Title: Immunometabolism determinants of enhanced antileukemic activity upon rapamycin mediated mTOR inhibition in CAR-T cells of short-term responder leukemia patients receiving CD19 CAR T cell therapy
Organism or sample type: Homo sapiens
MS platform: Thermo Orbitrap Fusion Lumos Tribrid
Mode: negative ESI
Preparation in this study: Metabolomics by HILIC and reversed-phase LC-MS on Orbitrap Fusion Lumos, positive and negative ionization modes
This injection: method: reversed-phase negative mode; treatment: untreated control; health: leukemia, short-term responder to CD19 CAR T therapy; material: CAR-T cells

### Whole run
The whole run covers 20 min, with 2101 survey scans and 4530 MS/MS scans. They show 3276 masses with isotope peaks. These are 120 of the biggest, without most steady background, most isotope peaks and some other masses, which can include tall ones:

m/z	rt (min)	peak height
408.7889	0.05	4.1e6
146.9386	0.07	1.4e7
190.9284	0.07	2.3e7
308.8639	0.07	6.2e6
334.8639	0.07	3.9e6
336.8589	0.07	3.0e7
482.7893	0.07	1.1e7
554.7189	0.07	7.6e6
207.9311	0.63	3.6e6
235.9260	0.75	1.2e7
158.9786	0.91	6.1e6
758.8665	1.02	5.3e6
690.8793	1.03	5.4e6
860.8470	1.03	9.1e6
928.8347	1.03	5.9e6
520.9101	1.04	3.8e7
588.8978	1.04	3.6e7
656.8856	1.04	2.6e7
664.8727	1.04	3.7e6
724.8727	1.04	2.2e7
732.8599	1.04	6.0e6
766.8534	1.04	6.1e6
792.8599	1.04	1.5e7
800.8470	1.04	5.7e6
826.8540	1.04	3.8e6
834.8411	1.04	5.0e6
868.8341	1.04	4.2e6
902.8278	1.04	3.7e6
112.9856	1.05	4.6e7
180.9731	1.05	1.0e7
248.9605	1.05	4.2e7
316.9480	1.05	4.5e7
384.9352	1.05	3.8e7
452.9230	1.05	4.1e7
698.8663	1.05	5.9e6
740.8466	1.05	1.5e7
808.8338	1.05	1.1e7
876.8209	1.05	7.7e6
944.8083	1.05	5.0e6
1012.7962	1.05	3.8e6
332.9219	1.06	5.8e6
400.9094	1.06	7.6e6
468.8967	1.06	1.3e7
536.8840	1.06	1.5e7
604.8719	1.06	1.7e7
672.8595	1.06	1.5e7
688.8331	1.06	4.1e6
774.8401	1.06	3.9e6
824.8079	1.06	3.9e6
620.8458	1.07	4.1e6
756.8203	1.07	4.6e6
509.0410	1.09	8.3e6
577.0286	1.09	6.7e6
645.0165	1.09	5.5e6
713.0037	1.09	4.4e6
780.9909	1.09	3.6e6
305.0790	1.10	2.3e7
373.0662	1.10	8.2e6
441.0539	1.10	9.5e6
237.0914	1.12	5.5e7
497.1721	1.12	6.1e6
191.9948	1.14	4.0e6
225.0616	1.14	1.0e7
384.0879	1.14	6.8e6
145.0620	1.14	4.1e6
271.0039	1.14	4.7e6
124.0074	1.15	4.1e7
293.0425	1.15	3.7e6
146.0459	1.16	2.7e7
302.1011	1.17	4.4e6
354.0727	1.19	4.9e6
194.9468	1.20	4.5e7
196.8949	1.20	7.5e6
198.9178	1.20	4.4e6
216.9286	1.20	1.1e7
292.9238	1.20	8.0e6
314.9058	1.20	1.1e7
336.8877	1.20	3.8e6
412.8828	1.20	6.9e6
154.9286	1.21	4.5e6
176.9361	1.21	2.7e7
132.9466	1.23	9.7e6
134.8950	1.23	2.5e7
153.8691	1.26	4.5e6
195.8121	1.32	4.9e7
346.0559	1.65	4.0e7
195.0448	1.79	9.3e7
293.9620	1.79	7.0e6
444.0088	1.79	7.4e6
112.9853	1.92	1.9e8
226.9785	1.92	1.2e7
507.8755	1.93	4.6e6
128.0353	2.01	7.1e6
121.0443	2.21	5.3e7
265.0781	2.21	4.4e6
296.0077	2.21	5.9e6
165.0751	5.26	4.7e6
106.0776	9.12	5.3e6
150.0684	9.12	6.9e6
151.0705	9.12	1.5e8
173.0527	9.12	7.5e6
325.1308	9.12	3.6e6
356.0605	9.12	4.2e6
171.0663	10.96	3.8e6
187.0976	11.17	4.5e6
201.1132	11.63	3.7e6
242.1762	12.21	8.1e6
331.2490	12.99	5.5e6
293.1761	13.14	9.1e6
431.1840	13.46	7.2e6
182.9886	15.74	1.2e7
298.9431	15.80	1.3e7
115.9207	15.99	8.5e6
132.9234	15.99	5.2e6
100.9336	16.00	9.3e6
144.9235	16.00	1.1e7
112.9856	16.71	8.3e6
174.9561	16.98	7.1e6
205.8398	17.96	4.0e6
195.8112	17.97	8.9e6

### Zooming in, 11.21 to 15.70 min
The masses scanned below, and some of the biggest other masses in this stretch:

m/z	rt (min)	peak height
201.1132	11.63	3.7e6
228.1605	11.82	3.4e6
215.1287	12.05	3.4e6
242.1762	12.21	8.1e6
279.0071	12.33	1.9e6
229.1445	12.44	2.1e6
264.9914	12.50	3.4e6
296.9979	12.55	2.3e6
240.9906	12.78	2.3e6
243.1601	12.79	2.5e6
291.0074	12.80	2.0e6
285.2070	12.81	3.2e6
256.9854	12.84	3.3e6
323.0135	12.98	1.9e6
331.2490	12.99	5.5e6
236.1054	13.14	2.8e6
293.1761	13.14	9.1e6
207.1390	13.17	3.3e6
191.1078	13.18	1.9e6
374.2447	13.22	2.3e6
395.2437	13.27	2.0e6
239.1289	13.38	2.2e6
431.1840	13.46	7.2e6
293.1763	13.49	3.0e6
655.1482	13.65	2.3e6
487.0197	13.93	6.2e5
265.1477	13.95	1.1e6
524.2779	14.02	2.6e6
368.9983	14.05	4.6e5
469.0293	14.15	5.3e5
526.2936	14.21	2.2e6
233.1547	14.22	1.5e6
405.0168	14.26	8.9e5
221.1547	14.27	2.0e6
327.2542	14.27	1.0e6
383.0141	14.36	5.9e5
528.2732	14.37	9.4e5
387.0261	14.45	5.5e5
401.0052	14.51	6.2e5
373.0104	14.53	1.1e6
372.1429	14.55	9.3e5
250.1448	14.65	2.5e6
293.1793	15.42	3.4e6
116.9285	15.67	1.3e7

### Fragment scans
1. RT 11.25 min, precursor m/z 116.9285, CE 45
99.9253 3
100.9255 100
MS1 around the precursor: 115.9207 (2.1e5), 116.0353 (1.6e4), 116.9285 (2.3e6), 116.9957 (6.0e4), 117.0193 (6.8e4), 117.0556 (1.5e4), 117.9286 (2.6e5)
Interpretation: Likely inorganic or metal-containing ion. Estimated probability 0.80.

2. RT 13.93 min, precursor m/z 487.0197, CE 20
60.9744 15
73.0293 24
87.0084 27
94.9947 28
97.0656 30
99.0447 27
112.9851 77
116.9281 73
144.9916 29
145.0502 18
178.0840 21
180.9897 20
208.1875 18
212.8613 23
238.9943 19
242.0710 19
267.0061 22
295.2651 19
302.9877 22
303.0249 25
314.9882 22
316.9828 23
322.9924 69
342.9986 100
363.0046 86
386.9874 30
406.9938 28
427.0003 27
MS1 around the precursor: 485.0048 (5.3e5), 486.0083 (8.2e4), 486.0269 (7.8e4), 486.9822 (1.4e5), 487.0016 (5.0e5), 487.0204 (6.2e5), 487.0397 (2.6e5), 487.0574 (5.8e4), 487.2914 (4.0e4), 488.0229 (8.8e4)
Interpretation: No annotation. The spectrum may be mixed.

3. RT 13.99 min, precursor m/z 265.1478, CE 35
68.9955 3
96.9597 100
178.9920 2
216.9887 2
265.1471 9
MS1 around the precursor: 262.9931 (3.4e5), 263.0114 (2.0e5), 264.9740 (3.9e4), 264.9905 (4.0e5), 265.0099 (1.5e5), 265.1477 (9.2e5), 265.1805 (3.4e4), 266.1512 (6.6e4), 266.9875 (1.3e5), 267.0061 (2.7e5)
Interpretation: Likely Dodecyl sulfate, CCCCCCCCCCCCOS(=O)(=O)O or a close isomer (C12H26O4S, [M-H]-). Estimated probability 0.79. Likely class: Organic sulfuric acids and derivatives.
Assigned peaks: 96.9597: HO4S- | 265.1471: C12H25O4S- (precursor)

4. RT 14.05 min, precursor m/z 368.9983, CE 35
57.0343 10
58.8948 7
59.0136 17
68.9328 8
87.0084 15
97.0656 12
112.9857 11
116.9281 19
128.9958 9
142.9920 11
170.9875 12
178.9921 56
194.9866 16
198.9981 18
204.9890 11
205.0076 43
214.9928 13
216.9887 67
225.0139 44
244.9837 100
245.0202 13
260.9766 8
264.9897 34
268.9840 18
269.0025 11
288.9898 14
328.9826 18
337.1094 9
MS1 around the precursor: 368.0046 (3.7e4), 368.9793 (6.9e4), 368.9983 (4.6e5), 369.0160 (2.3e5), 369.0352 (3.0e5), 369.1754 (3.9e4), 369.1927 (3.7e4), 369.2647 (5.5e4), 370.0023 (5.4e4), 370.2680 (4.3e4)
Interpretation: Unassigned. The spectrum may be mixed.

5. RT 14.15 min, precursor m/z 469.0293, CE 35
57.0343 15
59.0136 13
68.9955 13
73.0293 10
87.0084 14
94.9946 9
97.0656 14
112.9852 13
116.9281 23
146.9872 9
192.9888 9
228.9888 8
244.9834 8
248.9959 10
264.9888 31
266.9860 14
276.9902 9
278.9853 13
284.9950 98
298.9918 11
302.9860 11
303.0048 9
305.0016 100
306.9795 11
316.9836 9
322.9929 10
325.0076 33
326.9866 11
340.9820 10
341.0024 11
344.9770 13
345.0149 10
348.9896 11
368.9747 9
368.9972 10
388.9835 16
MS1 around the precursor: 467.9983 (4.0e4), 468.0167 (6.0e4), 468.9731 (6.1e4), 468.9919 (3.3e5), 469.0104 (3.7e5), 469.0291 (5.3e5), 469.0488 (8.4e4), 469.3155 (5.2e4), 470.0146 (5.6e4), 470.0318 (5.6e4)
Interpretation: Unknown. The spectrum may be mixed.

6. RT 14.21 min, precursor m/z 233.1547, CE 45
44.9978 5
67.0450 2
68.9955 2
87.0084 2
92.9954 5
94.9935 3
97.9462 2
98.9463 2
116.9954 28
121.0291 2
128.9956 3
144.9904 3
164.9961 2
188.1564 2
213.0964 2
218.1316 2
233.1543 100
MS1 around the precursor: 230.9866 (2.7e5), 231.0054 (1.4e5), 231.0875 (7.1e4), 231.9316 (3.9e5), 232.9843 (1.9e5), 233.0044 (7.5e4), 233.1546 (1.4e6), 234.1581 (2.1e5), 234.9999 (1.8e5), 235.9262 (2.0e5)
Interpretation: The ion is C15H21O2-.

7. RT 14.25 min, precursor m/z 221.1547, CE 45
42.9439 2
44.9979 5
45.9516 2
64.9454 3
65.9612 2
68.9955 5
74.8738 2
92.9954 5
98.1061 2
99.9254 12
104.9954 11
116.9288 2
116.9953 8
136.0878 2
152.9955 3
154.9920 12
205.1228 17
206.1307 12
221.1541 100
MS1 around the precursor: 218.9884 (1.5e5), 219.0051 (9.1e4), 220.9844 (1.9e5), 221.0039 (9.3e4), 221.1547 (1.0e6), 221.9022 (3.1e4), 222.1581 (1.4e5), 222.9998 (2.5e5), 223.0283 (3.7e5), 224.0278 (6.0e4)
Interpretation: Likely formula C14H22O2 ([M-H]-, ion C14H21O2-).

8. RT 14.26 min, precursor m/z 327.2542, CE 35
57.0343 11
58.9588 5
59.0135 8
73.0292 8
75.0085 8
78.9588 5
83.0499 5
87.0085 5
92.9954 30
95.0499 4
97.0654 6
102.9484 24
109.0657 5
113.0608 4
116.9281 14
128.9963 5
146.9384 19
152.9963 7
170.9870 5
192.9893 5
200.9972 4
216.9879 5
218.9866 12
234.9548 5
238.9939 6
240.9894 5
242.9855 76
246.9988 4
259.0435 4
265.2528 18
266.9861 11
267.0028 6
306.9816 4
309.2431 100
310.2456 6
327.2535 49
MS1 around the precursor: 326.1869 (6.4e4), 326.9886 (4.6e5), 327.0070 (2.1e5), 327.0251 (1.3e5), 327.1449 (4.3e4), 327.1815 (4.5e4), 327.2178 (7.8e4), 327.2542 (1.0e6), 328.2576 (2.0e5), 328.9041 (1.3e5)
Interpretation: The ion is C19H35O4-. Much of the strong signal is not assigned to this ion.

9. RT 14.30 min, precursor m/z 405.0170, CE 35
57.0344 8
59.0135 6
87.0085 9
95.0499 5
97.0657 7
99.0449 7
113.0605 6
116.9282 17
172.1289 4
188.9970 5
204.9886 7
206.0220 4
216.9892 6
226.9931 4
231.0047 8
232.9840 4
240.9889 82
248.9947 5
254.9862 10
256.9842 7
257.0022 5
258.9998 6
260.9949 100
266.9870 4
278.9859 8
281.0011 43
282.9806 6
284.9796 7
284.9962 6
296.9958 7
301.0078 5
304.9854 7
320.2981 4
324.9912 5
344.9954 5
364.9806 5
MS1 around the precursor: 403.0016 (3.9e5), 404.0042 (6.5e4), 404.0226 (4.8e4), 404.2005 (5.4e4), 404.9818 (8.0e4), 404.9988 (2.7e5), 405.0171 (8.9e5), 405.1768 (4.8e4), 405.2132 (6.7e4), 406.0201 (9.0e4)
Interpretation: Not annotated.

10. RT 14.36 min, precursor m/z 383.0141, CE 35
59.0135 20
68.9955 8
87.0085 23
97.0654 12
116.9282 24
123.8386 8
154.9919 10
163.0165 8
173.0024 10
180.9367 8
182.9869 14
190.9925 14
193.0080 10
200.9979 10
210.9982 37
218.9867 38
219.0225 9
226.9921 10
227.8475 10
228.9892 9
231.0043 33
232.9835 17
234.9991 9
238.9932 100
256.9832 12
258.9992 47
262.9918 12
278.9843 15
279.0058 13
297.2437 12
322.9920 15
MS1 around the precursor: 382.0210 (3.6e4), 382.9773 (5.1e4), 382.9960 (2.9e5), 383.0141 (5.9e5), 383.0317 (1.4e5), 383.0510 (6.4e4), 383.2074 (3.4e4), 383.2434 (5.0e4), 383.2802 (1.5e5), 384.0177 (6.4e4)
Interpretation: No annotation. The spectrum may be mixed.

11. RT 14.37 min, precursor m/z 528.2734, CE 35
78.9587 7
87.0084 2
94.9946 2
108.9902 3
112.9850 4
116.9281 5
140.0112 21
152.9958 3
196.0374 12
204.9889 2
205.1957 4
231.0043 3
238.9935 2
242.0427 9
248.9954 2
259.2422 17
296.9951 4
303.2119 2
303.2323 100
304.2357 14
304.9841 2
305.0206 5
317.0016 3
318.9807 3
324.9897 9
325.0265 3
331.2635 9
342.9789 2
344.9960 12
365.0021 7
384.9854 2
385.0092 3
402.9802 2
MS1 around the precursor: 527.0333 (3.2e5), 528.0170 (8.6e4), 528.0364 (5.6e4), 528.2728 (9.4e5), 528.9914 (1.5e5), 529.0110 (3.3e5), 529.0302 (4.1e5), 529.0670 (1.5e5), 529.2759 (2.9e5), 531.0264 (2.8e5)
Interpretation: Likely formula C26H44NO8P ([M-H]-, ion C26H43NO8P-). Estimated probability 0.80.
Assigned peaks: 78.9587: O3P- | 140.0112: C2H7NO4P- | 196.0374: C5H11NO5P- | 242.0427: C6H13NO7P- | 259.2422: C19H31- | 303.2323: C20H31O2- | 331.2635: C22H35O2-

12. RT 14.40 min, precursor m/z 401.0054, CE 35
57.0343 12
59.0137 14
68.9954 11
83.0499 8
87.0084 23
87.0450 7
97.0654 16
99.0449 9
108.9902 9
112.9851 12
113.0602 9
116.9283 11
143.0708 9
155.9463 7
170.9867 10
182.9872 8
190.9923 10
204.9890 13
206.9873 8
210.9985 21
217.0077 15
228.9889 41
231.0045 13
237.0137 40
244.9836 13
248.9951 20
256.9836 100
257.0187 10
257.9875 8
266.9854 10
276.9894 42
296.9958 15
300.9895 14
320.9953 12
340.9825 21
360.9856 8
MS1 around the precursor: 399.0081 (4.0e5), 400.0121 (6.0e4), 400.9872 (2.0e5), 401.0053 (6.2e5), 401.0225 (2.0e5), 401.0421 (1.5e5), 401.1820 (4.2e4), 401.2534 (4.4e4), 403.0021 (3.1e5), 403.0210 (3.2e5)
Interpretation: Not annotated. The spectrum may be mixed.

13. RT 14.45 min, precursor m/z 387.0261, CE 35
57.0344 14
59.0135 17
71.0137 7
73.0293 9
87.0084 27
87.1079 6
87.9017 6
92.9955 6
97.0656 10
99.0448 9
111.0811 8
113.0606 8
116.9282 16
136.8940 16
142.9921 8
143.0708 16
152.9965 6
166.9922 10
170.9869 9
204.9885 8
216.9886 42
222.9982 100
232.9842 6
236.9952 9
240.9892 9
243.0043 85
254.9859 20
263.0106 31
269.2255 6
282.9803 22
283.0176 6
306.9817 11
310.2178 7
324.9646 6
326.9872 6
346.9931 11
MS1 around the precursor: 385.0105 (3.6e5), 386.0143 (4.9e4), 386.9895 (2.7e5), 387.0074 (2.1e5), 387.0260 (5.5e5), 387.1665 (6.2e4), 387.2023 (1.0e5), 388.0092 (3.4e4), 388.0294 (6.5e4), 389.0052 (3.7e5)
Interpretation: Unassigned. The spectrum may be mixed.

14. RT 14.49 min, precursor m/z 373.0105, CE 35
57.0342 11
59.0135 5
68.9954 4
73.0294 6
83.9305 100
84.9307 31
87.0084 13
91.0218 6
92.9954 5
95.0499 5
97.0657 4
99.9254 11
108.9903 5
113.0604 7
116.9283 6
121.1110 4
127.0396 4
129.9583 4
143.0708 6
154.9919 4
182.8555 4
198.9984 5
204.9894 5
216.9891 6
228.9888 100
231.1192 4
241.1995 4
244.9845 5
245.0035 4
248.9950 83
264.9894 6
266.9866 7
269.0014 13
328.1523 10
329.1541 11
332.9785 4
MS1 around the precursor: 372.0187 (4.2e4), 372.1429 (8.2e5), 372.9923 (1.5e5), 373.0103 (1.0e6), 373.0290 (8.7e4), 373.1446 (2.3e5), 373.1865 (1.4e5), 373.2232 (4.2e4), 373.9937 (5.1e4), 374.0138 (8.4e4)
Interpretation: No annotation.

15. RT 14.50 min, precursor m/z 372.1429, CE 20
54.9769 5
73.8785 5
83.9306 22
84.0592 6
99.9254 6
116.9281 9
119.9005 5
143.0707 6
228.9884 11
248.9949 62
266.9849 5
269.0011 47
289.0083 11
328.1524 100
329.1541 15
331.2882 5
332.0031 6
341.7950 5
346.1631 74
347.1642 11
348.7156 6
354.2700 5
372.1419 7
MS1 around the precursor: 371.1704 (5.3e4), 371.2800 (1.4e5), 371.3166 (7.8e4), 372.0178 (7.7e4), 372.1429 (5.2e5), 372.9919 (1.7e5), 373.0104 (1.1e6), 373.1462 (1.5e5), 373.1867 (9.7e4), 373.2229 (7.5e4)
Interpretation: Precursor loses CO2 to 328.1524.

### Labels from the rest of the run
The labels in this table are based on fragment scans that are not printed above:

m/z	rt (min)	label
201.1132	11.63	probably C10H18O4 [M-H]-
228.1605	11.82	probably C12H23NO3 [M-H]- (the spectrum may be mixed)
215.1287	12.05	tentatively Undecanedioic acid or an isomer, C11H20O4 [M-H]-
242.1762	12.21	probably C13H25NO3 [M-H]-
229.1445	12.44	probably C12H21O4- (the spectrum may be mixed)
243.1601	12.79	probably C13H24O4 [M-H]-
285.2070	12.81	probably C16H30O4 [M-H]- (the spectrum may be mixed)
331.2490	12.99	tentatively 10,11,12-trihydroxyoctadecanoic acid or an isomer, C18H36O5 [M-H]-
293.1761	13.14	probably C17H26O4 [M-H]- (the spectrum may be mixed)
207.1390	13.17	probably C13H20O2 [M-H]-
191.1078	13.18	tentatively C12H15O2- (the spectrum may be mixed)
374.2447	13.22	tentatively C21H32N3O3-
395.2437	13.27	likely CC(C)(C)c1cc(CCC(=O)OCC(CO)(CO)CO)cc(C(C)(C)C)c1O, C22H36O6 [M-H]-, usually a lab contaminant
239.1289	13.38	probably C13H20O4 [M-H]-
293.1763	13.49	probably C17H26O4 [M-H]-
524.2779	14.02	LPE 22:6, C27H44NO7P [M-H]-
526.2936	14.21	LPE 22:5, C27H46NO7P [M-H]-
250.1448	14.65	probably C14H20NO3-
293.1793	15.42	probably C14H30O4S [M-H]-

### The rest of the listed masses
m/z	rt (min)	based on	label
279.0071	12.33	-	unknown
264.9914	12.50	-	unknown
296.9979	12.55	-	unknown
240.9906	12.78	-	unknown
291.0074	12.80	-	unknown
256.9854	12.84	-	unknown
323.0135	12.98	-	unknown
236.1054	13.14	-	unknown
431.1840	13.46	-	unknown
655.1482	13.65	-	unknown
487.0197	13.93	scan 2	unknown
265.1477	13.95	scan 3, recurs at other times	likely Dodecyl sulfate or an isomer, C12H26O4S [M-H]-, usually a lab contaminant (perhaps background, or a peak's tail)
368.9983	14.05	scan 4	unknown
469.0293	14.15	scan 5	unknown
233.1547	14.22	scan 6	probably C15H21O2-
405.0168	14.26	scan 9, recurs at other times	unknown (perhaps background, or a peak's tail)
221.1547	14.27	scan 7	probably C14H22O2 [M-H]-
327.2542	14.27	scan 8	probably C19H35O4- (the spectrum may be mixed)
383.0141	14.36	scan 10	unknown
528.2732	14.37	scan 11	probably C26H44NO8P [M-H]-
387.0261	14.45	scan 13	unknown
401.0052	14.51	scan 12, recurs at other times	unknown (perhaps background, or a peak's tail)
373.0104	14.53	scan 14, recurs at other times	unknown (perhaps background, or a peak's tail)
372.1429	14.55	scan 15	unknown
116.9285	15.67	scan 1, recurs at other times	probably an inorganic or metal-containing ion (perhaps background, or a peak's tail)